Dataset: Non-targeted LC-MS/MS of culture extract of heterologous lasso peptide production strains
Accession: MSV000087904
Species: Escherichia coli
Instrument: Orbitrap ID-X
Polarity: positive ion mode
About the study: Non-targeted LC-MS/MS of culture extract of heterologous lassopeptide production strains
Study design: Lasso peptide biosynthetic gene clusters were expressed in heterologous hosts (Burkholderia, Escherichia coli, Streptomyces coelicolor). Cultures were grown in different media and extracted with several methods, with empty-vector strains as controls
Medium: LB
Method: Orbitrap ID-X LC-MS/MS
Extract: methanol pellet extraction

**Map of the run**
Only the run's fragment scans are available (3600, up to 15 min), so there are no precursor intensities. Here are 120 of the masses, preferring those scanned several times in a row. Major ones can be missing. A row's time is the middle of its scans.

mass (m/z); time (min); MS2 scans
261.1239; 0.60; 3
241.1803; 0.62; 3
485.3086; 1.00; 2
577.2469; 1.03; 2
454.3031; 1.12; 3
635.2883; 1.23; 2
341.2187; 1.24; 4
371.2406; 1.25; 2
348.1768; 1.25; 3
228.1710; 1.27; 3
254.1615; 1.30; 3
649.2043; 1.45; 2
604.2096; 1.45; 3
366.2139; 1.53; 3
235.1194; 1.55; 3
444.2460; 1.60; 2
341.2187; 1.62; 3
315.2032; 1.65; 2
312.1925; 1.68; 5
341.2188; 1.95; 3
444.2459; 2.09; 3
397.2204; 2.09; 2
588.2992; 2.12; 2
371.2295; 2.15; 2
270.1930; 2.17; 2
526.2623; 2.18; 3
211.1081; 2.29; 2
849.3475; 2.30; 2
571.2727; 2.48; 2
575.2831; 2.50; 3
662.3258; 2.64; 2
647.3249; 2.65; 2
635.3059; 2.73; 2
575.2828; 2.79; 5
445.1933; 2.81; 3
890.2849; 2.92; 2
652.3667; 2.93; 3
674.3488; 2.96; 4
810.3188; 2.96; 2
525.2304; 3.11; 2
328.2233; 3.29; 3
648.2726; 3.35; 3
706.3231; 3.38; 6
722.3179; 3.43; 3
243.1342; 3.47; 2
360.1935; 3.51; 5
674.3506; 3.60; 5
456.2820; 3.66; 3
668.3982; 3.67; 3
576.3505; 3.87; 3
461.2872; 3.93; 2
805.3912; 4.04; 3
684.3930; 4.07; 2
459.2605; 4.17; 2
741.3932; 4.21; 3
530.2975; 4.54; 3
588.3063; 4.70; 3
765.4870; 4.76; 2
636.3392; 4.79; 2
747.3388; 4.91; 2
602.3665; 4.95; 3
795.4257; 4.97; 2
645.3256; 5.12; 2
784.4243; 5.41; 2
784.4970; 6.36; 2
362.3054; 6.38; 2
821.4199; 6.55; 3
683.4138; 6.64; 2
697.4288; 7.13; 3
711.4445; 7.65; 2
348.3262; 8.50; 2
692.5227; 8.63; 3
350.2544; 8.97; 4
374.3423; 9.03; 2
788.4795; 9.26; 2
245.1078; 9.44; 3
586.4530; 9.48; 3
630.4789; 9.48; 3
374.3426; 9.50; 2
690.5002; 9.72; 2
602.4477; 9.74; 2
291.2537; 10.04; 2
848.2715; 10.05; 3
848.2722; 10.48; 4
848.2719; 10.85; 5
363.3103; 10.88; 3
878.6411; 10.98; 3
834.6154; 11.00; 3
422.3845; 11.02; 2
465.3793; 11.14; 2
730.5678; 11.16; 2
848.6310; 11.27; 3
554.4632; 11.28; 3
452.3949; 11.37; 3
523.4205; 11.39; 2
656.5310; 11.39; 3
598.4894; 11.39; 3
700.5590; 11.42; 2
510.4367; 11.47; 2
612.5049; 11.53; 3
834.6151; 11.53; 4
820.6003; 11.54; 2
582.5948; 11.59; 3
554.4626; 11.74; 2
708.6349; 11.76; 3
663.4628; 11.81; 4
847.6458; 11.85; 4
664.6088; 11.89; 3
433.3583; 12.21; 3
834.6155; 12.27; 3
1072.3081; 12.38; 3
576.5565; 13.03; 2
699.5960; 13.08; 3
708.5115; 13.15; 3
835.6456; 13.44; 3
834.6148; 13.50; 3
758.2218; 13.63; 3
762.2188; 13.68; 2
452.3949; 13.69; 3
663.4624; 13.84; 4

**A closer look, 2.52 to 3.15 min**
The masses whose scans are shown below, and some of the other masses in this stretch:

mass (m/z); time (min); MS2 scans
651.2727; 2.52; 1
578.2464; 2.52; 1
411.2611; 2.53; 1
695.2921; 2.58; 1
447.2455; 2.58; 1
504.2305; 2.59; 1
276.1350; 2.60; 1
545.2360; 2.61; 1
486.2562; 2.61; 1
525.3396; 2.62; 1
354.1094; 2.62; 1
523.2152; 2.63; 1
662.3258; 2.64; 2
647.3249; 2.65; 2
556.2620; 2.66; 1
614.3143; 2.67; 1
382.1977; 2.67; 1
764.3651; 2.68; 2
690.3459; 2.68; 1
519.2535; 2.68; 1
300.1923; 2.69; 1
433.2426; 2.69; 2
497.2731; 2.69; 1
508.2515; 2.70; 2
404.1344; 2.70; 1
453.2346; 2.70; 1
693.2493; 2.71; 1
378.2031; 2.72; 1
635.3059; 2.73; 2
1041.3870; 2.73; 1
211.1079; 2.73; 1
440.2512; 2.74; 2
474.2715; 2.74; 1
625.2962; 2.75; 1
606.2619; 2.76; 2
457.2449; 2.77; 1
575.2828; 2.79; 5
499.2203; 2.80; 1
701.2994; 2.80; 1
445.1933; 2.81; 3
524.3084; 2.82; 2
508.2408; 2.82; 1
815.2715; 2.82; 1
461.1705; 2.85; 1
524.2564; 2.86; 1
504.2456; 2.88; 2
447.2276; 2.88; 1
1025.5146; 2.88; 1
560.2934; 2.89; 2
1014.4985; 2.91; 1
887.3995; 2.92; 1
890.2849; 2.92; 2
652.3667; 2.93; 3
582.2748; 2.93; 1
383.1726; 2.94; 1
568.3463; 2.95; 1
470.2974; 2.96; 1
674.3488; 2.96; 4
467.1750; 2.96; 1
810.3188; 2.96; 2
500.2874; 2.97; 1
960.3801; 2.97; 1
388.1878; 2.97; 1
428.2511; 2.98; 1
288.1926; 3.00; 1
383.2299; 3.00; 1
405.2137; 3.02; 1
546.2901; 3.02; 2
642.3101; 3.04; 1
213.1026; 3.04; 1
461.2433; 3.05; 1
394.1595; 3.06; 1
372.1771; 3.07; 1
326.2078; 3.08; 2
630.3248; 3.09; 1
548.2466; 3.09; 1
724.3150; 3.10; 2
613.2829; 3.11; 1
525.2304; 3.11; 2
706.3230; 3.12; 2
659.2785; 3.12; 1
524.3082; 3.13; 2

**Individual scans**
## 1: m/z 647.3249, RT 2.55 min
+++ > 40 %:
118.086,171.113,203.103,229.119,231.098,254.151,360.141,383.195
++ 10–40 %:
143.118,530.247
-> Ion C27H47N6O12+, likely [M+H]+ of C27H46N6O12; structure open. Class: Carboxylic acids and derivatives.
Annotated peaks:
  383.195: C19H29NO7+•
  254.151: C12H20N3O3+
  171.113: C8H15N2O2+
  143.118: C7H15N2O+
  118.086: C5H12NO2+

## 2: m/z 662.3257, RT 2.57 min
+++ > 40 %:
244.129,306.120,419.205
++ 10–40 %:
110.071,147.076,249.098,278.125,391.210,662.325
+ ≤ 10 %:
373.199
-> Ion C29H44N9O9+, likely [M+H]+ of C29H43N9O9; structure open. Class: Polypeptides.
Chance of each structure for C29H43N9O9 [M+H]+:
  CC(C)CC(NC(=O)CNC(=O)C(Cc1cnc[nH]1)NC(=O)C1CCC(=O)N1)C(=O)N1CCCC1C(=O)NC(CCC(N)=O)C(=O)O (in silico), p=0.12
  CCC(C)C(NC(=O)CNC(=O)C(Cc1cnc[nH]1)NC(=O)C1CCC(=O)N1)C(=O)N1CCCC1C(=O)NC(CCC(N)=O)C(=O)O (in silico), p=0.09
  something else, p=0.79
Annotated peaks:
  662.325: precursor
  373.199: C18H25N6O3+
  278.125: C12H16N5O3+
  249.098: C11H13N4O3+
  244.129: C10H18N3O4+
  147.076: C5H11N2O3+
  110.071: C5H8N3+

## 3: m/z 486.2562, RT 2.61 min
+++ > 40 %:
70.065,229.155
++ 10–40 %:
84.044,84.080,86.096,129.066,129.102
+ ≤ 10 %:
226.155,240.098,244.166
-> Ion formula C21H36N5O8+; adduct and structure open.
Annotated peaks:
  244.166: C11H22N3O3+
  240.098: C10H14N3O4+
  229.155: C11H21N2O3+
  226.155: C11H20N3O2+
  129.102: C6H13N2O+
  129.066: C5H9N2O2+
  86.096: C5H12N+
  84.080: C5H10N+
  84.044: C4H6NO+
  70.065: C4H8N+

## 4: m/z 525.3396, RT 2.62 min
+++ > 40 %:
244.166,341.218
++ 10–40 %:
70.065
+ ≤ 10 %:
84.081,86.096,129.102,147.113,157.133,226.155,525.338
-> Ion C25H45N6O6+, likely [M+H]+ of C25H44N6O6; structure open. Class: Polypeptides.
Chance of each structure for C25H44N6O6 [M+H]+:
  CCC(C)C(NC(=O)C(C)N)C(=O)N1CCCC1C(=O)N1CCCC1C(=O)NC(CCCCN)C(=O)O (in silico), p=0.15
  CC(C)CC(NC(=O)C(C)N)C(=O)N1CCCC1C(=O)N1CCCC1C(=O)NC(CCCCN)C(=O)O (in silico), p=0.09
  something else, p=0.76
Annotated peaks:
  525.338: precursor
  341.218: C16H29N4O4+ loss of C9H16N2O2
  244.166: C11H22N3O3+
  226.155: C11H20N3O2+
  157.133: C8H17N2O+
  147.113: C6H15N2O2+
  129.102: C6H13N2O+
  86.096: C5H12N+
  84.081: C5H10N+
  70.065: C4H8N+

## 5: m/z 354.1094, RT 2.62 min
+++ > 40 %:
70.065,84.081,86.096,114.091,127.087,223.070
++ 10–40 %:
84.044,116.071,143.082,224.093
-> Ion C13H21N3NaO5S+, likely [M+Na]+ of C13H21N3O5S; structure open. This ion alone may not settle the call.
Annotated peaks:
  143.082: C6H11N2O2+
  127.087: C6H11N2O+
  116.071: C5H10NO2+
  114.091: C6H12NO+
  86.096: C5H12N+
  84.081: C5H10N+
  84.044: C4H6NO+
  70.065: C4H8N+

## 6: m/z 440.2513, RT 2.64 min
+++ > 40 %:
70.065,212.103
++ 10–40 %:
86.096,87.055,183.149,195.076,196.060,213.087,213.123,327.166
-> Ion C20H34N5O6+, likely [M+H]+ of C20H33N5O6; structure open.
Chance of each structure for C20H33N5O6 [M+H]+:
  CCC(C)C(N)C(=O)N1CCCC1C(=O)NC(CC(N)=O)C(=O)N1CCCC1C(=O)O (in silico), p=0.13
  something else, p=0.87
Annotated peaks:
  327.166: C14H23N4O5+ loss of C6H11NO
  213.123: C10H17N2O3+
  213.087: C9H13N2O4+
  212.103: C9H14N3O3+
  196.060: C9H10NO4+
  195.076: C9H11N2O3+
  183.149: C10H19N2O+
  87.055: C3H7N2O+
  86.096: C5H12N+
  70.065: C4H8N+

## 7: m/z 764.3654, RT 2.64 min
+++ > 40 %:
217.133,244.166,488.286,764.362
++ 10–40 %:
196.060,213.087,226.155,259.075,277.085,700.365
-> Ion C35H54N7O10S+, likely [M+H]+ of C35H53N7O10S; structure open. Class: Polypeptides.
Chance of each structure for C35H53N7O10S [M+H]+:
  CS(=O)CCC(NC(=O)C(N)CCC(=O)O)C(=O)N1CCCC1C(=O)NC(Cc1ccccc1)C(=O)N1CCCC1C(=O)NC(CCCCN)C(=O)O (in silico), p=0.23
  something else, p=0.77
Annotated peaks:
  764.362: precursor
  700.365: C34H50N7O9+ loss of CH4OS
  244.166: C11H22N3O3+
  226.155: C11H20N3O2+
  217.133: C13H17N2O+
  213.087: C9H13N2O4+

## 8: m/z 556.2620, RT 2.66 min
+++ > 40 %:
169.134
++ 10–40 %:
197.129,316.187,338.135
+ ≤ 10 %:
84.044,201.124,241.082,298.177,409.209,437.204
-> Ion C24H38N5O10+, likely [M+H]+ of C24H37N5O10; structure open. Class: Polypeptides.
Annotated peaks:
  409.209: C19H29N4O6+ loss of C5H9NO4
  338.135: C15H20N3O6+
  316.187: C14H26N3O5+
  298.177: C14H24N3O4+
  197.129: C10H17N2O2+
  169.134: C9H17N2O+
  84.044: C4H6NO+

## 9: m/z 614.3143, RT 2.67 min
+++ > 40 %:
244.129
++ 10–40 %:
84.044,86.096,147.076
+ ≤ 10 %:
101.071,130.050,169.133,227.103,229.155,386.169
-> Ion C26H44N7O10+, likely [M+H]+ of C26H43N7O10; structure open. Class: Polypeptides. A better scan would help confirm this.
Annotated peaks:
  229.155: C11H21N2O3+
  169.133: C9H17N2O+
  147.076: C5H11N2O3+
  130.050: C5H8NO3+
  101.071: C4H9N2O+
  86.096: C5H12N+
  84.044: C4H6NO+

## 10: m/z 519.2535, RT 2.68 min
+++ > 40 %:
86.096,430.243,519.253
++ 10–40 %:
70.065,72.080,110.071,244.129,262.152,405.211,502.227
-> Ion C22H36N6NaO7+, likely [M+Na]+ of C22H36N6O7; structure open. A better scan would help confirm this.
Annotated peaks:
  519.253: precursor
  502.227: C22H33N5NaO7+ loss of NH3
  430.243: C20H33N5NaO4+ loss of C2H3NO3
  405.211: C18H30N4NaO5+ loss of C4H6N2O2
  262.152: C12H21N3NaO2+
  244.129: C10H18N3O4+
  110.071: C5H8N3+
  86.096: C5H12N+
  72.080: C4H10N+
  70.065: C4H8N+

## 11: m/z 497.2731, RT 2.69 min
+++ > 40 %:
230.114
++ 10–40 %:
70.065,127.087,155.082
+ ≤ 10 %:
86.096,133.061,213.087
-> Comes out with scan 10, and the two masses fit one molecule, C22H36N6O7, as [M+Na]+ there and [M+H]+ here. Tentatively CCC(C)C(NC(=O)C1CCCN1C(=O)CN)C(=O)N1CCCC1C(=O)NC(CC(N)=O)C(=O)O or a related isomer (C22H36N6O7, [M+H]+). Class: Polypeptides.
Chance of each structure for C22H36N6O7 [M+H]+:
  CCC(C)C(NC(=O)C1CCCN1C(=O)CN)C(=O)N1CCCC1C(=O)NC(CC(N)=O)C(=O)O, p=0.20
  CC(C)CC(NC(=O)C1CCCN1C(=O)CN)C(=O)N1CCCC1C(=O)NC(CC(N)=O)C(=O)O (in silico), p=0.06
  something else, p=0.74
Annotated peaks:
  230.114: C9H16N3O4+
  155.082: C7H11N2O2+
  133.061: C4H9N2O3+
  127.087: C6H11N2O+
  86.096: C5H12N+
  70.065: C4H8N+

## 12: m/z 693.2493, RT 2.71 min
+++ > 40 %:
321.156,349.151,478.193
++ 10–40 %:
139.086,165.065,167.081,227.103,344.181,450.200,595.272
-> Ion formula probably C26H42N6O14P+.
Chance of each structure for C26H41N6O14P [M+H]+:
  CC(NC(=O)C1CCC(=O)N1)C(=O)NC(COP(=O)(O)O)C(=O)N1CCCC1C(=O)NC(CCC(=O)O)C(=O)NC(C(=O)O)C(C)C (in silico), p=0.13
  something else, p=0.87
Annotated peaks:
  595.272: C26H39N6O10+ loss of H3PO4
  344.181: C15H26N3O6+
  227.103: C10H15N2O4+

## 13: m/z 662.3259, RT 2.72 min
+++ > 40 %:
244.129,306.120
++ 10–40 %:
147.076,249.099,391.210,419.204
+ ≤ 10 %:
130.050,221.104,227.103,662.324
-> Ion C29H44N9O9+, likely [M+H]+ of C29H43N9O9; structure open. Class: Polypeptides.
Chance of each structure for C29H43N9O9 [M+H]+:
  CC(C)CC(NC(=O)CNC(=O)C(Cc1cnc[nH]1)NC(=O)C1CCC(=O)N1)C(=O)N1CCCC1C(=O)NC(CCC(N)=O)C(=O)O (in silico), p=0.12
  CCC(C)C(NC(=O)CNC(=O)C(Cc1cnc[nH]1)NC(=O)C1CCC(=O)N1)C(=O)N1CCCC1C(=O)NC(CCC(N)=O)C(=O)O (in silico), p=0.09
  something else, p=0.79
Annotated peaks:
  662.324: precursor
  249.099: C11H13N4O3+
  221.104: C10H13N4O2+
  147.076: C5H11N2O3+
  130.050: C5H8NO3+

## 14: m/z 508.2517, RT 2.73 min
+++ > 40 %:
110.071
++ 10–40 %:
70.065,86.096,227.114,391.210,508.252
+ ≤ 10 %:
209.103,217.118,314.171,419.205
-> Ion C22H34N7O7+, likely [M+H]+ of C22H33N7O7; structure open. Class: Polypeptides.
Chance of each structure for C22H33N7O7 [M+H]+:
  CCC(C)C(NC(=O)CNC(=O)C1CCC(=O)N1)C(=O)NC(Cc1cnc[nH]1)C(=O)NC(C)C(=O)O (in silico), p=0.21
  something else, p=0.79
Annotated peaks:
  508.252: precursor
  227.114: C9H15N4O3+
  217.118: C9H17N2O4+
  209.103: C9H13N4O2+
  110.071: C5H8N3+
  86.096: C5H12N+
  70.065: C4H8N+

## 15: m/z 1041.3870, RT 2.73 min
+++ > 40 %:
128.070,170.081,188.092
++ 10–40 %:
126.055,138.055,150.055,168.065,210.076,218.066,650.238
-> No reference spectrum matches. Formula: undetermined. Low-mass fragments fit 170.081 C8H12NO3+, 168.065 C8H10NO3+, 138.055 C7H8NO2+, 128.070 C6H10NO2+, 126.055 C6H8NO2+.

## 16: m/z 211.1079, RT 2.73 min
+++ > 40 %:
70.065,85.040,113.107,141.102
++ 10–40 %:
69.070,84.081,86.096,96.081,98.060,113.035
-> Ion formula C10H15N2O3+; adduct and structure open. Class: Carboxylic acids and derivatives.
Annotated peaks:
  141.102: C7H13N2O+ loss of C3H2O2
  113.107: C6H13N2+ loss of C4H2O3
  113.035: C4H5N2O2+ loss of C6H10O
  98.060: C5H8NO+ loss of C5H7NO2
  96.081: C6H10N+ loss of C4H5NO3
  86.096: C5H12N+ loss of C5H3NO3
  85.040: C3H5N2O+ loss of C7H10O2
  84.081: C5H10N+ loss of C5H5NO3
  70.065: C4H8N+ loss of C6H7NO3
  69.070: C5H9+ loss of C5H6N2O3

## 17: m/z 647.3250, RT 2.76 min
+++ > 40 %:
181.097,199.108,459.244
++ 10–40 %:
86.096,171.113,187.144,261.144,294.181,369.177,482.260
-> Ion C27H47N6O12+, likely [M+H]+ of C27H46N6O12; structure open. Class: Polypeptides.
Annotated peaks:
  294.181: C15H24N3O3+
  261.144: C11H21N2O5+
  199.108: C9H15N2O3+
  187.144: C9H19N2O2+
  181.097: C9H13N2O2+
  171.113: C8H15N2O2+
  86.096: C5H12N+

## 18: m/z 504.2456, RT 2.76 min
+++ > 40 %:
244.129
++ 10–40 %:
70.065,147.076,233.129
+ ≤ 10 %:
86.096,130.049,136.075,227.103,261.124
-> Ion formula C24H34N5O7+; adduct and structure open. Class: Polypeptides.
Annotated peaks:
  244.129: C10H18N3O4+
  233.129: C13H17N2O2+
  227.103: C10H15N2O4+
  147.076: C5H11N2O3+
  130.049: C5H8NO3+
  70.065: C4H8N+

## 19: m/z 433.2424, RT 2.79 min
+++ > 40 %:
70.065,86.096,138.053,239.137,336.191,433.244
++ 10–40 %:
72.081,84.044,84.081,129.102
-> Ion C20H34N4NaO5+, likely [M+Na]+ of C20H34N4O5; structure open. Class: Polypeptides.
Chance of each structure for C20H34N4O5 [M+Na]+:
  CC(C)C(N)C(=O)NC(C(=O)N1CCCC1C(=O)N1CCCC1C(=O)O)C(C)C, p=0.34
  something else, p=0.66
Annotated peaks:
  433.244: precursor
  239.137: C10H20N2NaO3+ loss of C10H14N2O2
  138.053: C5H9NNaO2+
  129.102: C6H13N2O+
  86.096: C5H12N+
  84.081: C5H10N+
  84.044: C4H6NO+
  72.081: C4H10N+
  70.065: C4H8N+

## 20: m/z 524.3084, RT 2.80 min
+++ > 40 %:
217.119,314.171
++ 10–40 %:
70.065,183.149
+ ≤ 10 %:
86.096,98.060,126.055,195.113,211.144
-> Ion C25H42N5O7+, likely [M+H]+ of C25H41N5O7; structure open. Class: Polypeptides.
Chance of each structure for C25H41N5O7 [M+H]+:
  CCC(C)C(NC(=O)C1CCCN1)C(=O)N1CCCC1C(=O)N1CCCC1C(=O)NC(C(=O)O)C(C)O (in silico), p=0.16
  CC(C)CC(NC(=O)C1CCCN1)C(=O)N1CCCC1C(=O)N1CCCC1C(=O)NC(C(=O)O)C(C)O (in silico), p=0.08
  something else, p=0.76
Annotated peaks:
  314.171: C14H24N3O5+
  217.119: C9H17N2O4+
  211.144: C11H19N2O2+
  183.149: C10H19N2O+
  98.060: C5H8NO+
  70.065: C4H8N+

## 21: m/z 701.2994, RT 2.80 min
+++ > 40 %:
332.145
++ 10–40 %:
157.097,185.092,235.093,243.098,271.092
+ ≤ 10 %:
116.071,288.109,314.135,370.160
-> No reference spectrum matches. Ranked ion formulas (unconfirmed): C29H45N6O14+, score 0.09. Low-mass fragments fit 157.097 C7H13N2O2+, 116.071 C5H10NO2+.

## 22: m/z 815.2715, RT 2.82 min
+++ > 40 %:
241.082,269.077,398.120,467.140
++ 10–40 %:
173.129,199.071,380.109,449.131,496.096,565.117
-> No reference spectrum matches. Formula: undetermined. Low-mass fragments fit 173.129 C8H17N2O2+.

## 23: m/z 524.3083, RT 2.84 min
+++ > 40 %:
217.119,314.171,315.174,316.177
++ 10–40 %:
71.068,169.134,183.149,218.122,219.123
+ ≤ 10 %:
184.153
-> Ion C25H42N5O7+, likely [M+H]+ of C25H41N5O7; structure open. Class: Polypeptides.
Annotated peaks:
  314.171: C14H24N3O5+
  217.119: C9H17N2O4+
  183.149: C10H19N2O+
  169.134: C9H17N2O+

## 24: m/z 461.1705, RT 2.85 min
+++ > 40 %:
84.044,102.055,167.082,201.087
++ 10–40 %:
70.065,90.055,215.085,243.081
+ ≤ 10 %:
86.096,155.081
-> Ion C18H29N4O8S+, likely [M+H]+ of C18H28N4O8S; structure open.
Chance of each structure for C18H28N4O8S [M+H]+:
  CSCCC(NC(=O)C1CCC(=O)N1)C(=O)NC(CCC(=O)O)C(=O)NC(C)C(=O)O (in silico), p=0.13
  something else, p=0.87
Annotated peaks:
  201.087: C8H13N2O4+
  167.082: C8H11N2O2+
  155.081: C7H11N2O2+
  102.055: C4H8NO2+
  90.055: C3H8NO2+
  86.096: C5H12N+
  84.044: C4H6NO+
  70.065: C4H8N+

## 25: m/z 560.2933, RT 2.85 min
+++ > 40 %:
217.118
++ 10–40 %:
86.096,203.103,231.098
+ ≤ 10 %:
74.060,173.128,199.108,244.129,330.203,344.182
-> Ion C24H42N5O10+, likely [M+H]+ of C24H41N5O10; structure open. Class: Polypeptides.
Chance of each structure for C24H41N5O10 [M+H]+:
  CCC(C)C(NC(=O)C(CCC(=O)O)NC(=O)C(N)C(C)O)C(=O)N1CCCC1C(=O)NC(C(=O)O)C(C)O (in silico), p=0.12
  CC(C)CC(NC(=O)C(CCC(=O)O)NC(=O)C(N)C(C)O)C(=O)N1CCCC1C(=O)NC(C(=O)O)C(C)O (in silico), p=0.07
  something else, p=0.81
Annotated peaks:
  330.203: C15H28N3O5+
  231.098: C9H15N2O5+
  217.118: C9H17N2O4+
  203.103: C8H15N2O4+
  86.096: C5H12N+

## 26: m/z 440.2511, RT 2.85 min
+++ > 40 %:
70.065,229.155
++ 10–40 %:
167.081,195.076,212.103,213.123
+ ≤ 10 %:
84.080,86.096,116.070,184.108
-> Ion C20H34N5O6+, likely [M+H]+ of C20H33N5O6; structure open.
Annotated peaks:
  229.155: C11H21N2O3+
  213.123: C10H17N2O3+
  212.103: C9H14N3O3+
  195.076: C9H11N2O3+
  184.108: C8H14N3O2+
  167.081: C8H11N2O2+
  116.070: C5H10NO2+
  86.096: C5H12N+
  84.080: C5H10N+
  70.065: C4H8N+

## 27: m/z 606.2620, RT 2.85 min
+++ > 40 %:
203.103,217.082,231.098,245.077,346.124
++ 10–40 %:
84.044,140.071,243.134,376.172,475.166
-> Ion C24H40N5O13+, likely [M+H]+ of C24H39N5O13; structure open. Class: Carboxylic acids and derivatives.
Chance of each structure for C24H39N5O13 [M+H]+:
  CCC(C)C(NC(=O)C(CCC(=O)O)NC(=O)C(CC(=O)O)NC(=O)C(CCC(=O)O)NC(=O)C(N)C(C)O)C(=O)O (in silico), p=0.06
  CC(C)CC(NC(=O)C(CCC(=O)O)NC(=O)C(CC(=O)O)NC(=O)C(CCC(=O)O)NC(=O)C(N)C(C)O)C(=O)O (in silico), p=0.04
  something else, p=0.90
Annotated peaks:
  475.166: C18H27N4O11+ loss of C6H13NO2
  376.172: C15H26N3O8+
  346.124: C13H20N3O8+
  245.077: C9H13N2O6+
  243.134: C11H19N2O4+
  231.098: C9H15N2O5+
  217.082: C8H13N2O5+
  203.103: C8H15N2O4+
  140.071: C7H10NO2+
  84.044: C4H6NO+

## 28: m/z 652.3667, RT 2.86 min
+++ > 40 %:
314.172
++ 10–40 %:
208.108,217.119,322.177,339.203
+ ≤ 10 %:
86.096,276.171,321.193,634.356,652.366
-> Ion C30H50N7O9+, likely [M+H]+ of C30H49N7O9; structure open. Class: Polypeptides.
Chance of each structure for C30H49N7O9 [M+H]+:
  CC(C)CC(NC(=O)C1CCCN1C(=O)C(N)CCC(N)=O)C(=O)N1CCCC1C(=O)N1CCCC1C(=O)NC(C(=O)O)C(C)O (in silico), p=0.16
  something else, p=0.84
Annotated peaks:
  652.366: precursor
  634.356: C30H48N7O8+ loss of H2O
  339.203: C16H27N4O4+
  321.193: C16H25N4O3+
  276.171: C15H22N3O2+
  208.108: C10H14N3O2+
  86.096: C5H12N+

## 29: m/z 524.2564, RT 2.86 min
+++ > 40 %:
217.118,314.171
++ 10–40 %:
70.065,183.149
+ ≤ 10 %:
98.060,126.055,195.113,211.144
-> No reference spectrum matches. Formula: undetermined. Low-mass fragments fit 70.065 C4H8N+. Commonly read as 70.065 (proline immonium), though other structures fit.

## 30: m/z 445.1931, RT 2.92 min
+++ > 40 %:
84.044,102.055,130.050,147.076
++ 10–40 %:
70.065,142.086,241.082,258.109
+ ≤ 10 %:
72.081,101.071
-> Likely magnesium adduct ion: MgC16H36NO9Cl+.

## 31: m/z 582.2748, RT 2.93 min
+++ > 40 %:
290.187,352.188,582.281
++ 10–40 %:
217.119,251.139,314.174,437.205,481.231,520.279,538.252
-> Comes out with scan 25, and together they fit one molecule, C24H41N5O10, as [M+H]+ there and [M+Na]+ here. From this scan alone: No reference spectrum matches. Formula: undetermined.

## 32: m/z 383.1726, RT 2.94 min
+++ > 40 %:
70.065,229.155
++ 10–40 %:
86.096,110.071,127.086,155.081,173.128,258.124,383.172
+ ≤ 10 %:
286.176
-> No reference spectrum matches. Ranked ion formulas (unconfirmed): C20H23N4O4+, score 0.17. Low-mass fragments fit 173.128 C8H17N2O2+, 155.081 C7H11N2O2+, 110.071 C5H8N3+, 86.096 C5H12N+, 70.065 C4H8N+. Commonly read as 86.096 (leucine or isoleucine immonium), 70.065 (proline immonium), though other structures fit.

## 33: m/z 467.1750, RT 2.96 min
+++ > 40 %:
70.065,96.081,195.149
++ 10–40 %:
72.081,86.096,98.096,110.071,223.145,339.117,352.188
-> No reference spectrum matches. Formula: undetermined. Low-mass fragments fit 110.071 C5H8N3+, 98.096 C6H12N+, 96.081 C6H10N+, 86.096 C5H12N+, 72.081 C4H10N+, 70.065 C4H8N+. Commonly read as 110.071 (histidine immonium), 86.096 (leucine or isoleucine immonium), 70.065 (proline immonium), though other structures fit.

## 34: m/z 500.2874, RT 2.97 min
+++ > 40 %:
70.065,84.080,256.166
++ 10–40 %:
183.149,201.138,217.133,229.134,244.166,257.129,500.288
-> Ion formula probably C26H38N5O5+.
Annotated peaks:
  500.288: precursor
  257.129: C15H17N2O2+
  256.166: C12H22N3O3+
  244.166: C11H22N3O3+
  229.134: C14H17N2O+
  217.133: C13H17N2O+
  201.138: C13H17N2+
  183.149: C10H19N2O+
  84.080: C5H10N+
  70.065: C4H8N+

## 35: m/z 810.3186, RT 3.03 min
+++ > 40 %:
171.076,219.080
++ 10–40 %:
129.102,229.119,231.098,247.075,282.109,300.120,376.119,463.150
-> Ion formula probably C31H52N7O16S+.
Chance of each structure for C31H51N7O16S [M+H]+:
  CSCCC(NC(=O)C(N)CC(=O)O)C(=O)NC(CCC(=O)O)C(=O)NC(CO)C(=O)NC(C(=O)NC(CCC(=O)O)C(=O)NC(C(=O)O)C(C)C)C(C)O (in silico), p=0.12
  something else, p=0.88
Annotated peaks:
  171.076: C7H11N2O3+
  129.102: C6H13N2O+

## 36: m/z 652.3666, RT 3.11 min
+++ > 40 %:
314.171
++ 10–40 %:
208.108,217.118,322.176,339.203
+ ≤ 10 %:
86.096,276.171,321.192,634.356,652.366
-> Ion C30H50N7O9+, likely [M+H]+ of C30H49N7O9; structure open. Class: Polypeptides.
Chance of each structure for C30H49N7O9 [M+H]+:
  CC(C)CC(NC(=O)C1CCCN1C(=O)C(N)CCC(N)=O)C(=O)N1CCCC1C(=O)N1CCCC1C(=O)NC(C(=O)O)C(C)O (in silico), p=0.16
  something else, p=0.84
Annotated peaks:
  652.366: precursor
  634.356: C30H48N7O8+ loss of H2O
  339.203: C16H27N4O4+
  321.192: C16H25N4O3+
  276.171: C15H22N3O2+
  217.118: C9H17N2O4+
  208.108: C10H14N3O2+
  86.096: C5H12N+

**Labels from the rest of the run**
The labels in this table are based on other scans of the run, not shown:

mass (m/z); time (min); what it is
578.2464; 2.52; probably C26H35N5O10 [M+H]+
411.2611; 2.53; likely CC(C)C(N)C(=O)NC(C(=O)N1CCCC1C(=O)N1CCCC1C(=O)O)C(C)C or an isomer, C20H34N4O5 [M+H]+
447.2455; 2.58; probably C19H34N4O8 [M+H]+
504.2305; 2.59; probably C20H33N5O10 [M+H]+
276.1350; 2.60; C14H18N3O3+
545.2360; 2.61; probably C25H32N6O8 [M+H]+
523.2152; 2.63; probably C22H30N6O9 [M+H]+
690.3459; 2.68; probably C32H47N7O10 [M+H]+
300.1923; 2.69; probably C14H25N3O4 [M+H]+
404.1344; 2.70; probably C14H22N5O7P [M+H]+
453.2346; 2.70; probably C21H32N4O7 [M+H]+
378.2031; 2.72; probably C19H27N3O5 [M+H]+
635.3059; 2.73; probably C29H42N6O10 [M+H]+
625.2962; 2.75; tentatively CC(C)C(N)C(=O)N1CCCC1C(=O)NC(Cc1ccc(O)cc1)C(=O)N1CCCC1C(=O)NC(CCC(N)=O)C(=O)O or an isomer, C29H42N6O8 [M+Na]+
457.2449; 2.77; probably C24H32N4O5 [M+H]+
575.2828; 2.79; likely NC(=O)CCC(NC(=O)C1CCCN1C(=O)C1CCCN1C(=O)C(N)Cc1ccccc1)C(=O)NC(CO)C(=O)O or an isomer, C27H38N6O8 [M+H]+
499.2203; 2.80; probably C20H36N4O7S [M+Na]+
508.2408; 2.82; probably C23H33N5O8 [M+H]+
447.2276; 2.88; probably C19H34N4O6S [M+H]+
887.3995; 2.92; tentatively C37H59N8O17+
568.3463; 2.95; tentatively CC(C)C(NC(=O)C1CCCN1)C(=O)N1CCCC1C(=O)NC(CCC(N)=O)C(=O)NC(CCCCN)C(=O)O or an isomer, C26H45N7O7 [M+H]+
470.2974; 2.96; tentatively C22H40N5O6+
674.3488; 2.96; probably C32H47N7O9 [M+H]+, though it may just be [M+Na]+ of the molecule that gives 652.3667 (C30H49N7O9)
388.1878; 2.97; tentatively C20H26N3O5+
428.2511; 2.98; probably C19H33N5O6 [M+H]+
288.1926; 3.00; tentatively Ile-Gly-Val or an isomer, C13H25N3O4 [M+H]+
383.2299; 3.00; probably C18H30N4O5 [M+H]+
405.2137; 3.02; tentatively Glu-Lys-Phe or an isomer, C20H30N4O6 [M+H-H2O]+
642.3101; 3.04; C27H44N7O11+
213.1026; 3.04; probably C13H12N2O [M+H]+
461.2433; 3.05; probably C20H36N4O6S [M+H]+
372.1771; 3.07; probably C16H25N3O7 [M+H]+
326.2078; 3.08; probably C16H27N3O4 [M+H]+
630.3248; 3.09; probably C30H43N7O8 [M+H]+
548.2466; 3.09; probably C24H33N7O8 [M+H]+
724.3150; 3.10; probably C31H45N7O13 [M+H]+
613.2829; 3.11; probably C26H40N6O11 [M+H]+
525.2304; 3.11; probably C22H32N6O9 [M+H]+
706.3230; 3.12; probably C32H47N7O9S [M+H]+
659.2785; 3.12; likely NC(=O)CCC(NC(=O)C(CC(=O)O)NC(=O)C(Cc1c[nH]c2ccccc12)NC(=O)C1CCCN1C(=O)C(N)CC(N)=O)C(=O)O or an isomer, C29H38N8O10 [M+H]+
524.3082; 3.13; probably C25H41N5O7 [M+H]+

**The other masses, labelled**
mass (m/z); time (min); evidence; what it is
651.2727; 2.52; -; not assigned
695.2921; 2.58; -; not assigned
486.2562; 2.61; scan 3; C21H36N5O8+
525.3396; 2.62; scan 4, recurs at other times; probably C25H44N6O6 [M+H]+ (perhaps background, or a peak's tail)
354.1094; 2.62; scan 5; probably C13H21N3O5S [M+Na]+
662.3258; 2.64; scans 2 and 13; probably C29H43N9O9 [M+H]+
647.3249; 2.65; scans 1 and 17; probably C27H46N6O12 [M+H]+
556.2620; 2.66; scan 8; probably C24H37N5O10 [M+H]+
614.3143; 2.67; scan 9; probably C26H43N7O10 [M+H]+
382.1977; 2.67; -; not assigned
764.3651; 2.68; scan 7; probably C35H53N7O10S [M+H]+
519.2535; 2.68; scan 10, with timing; probably [M+Na]+ of the molecule that gives 497.2731 (C22H36N6O7)
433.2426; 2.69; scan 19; probably C20H34N4O5 [M+Na]+
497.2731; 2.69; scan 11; tentatively CCC(C)C(NC(=O)C1CCCN1C(=O)CN)C(=O)N1CCCC1C(=O)NC(CC(N)=O)C(=O)O or an isomer, C22H36N6O7 [M+H]+
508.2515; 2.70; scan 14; probably C22H33N7O7 [M+H]+
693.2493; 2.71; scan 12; tentatively C26H42N6O14P+
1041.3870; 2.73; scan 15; not assigned
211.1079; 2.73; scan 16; C10H15N2O3+
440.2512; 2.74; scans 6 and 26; probably C20H33N5O6 [M+H]+
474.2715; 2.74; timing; probably [M+NH4]+ of the molecule that gives 457.2449 (C24H32N4O5)
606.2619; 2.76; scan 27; probably C24H39N5O13 [M+H]+
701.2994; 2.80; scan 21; not assigned
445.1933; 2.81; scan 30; probably a magnesium adduct ion
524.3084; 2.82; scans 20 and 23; probably C25H41N5O7 [M+H]+
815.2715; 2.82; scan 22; not assigned
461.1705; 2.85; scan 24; probably C18H28N4O8S [M+H]+
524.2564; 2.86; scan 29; not assigned
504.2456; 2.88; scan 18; C24H34N5O7+
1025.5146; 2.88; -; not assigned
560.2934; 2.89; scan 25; probably C24H41N5O10 [M+H]+
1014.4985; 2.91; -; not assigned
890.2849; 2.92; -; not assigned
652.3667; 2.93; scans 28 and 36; probably C30H49N7O9 [M+H]+
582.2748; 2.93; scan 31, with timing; probably [M+Na]+ of the molecule that gives 560.2934 (C24H41N5O10)
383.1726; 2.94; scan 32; not assigned
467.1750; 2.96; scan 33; not assigned
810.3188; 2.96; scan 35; tentatively C31H52N7O16S+
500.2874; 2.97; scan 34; tentatively C26H38N5O5+
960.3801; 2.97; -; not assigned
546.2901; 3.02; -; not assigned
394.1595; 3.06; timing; probably [M+Na]+ of the molecule that gives 372.1771 (C16H25N3O7)

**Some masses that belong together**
- At 2.69 min, 2 masses probably come from one molecule, tentatively CCC(C)C(NC(=O)C1CCCN1C(=O)CN)C(=O)N1CCCC1C(=O)NC(CC(N)=O)C(=O)O or an isomer (C22H36N6O7): 497.2731 [M+H]+ and 519.2535 [M+Na]+.
- At 2.77 min, 2 masses probably come from one molecule, C24H32N4O5: 457.2449 [M+H]+ and 474.2715 [M+NH4]+.
- At 2.89 min, 2 masses probably come from one molecule, C24H41N5O10: 560.2934 [M+H]+ and 582.2748 [M+Na]+.
- At 3.07 min, 2 masses probably come from one molecule, C16H25N3O7: 372.1771 [M+H]+ and 394.1595 [M+Na]+.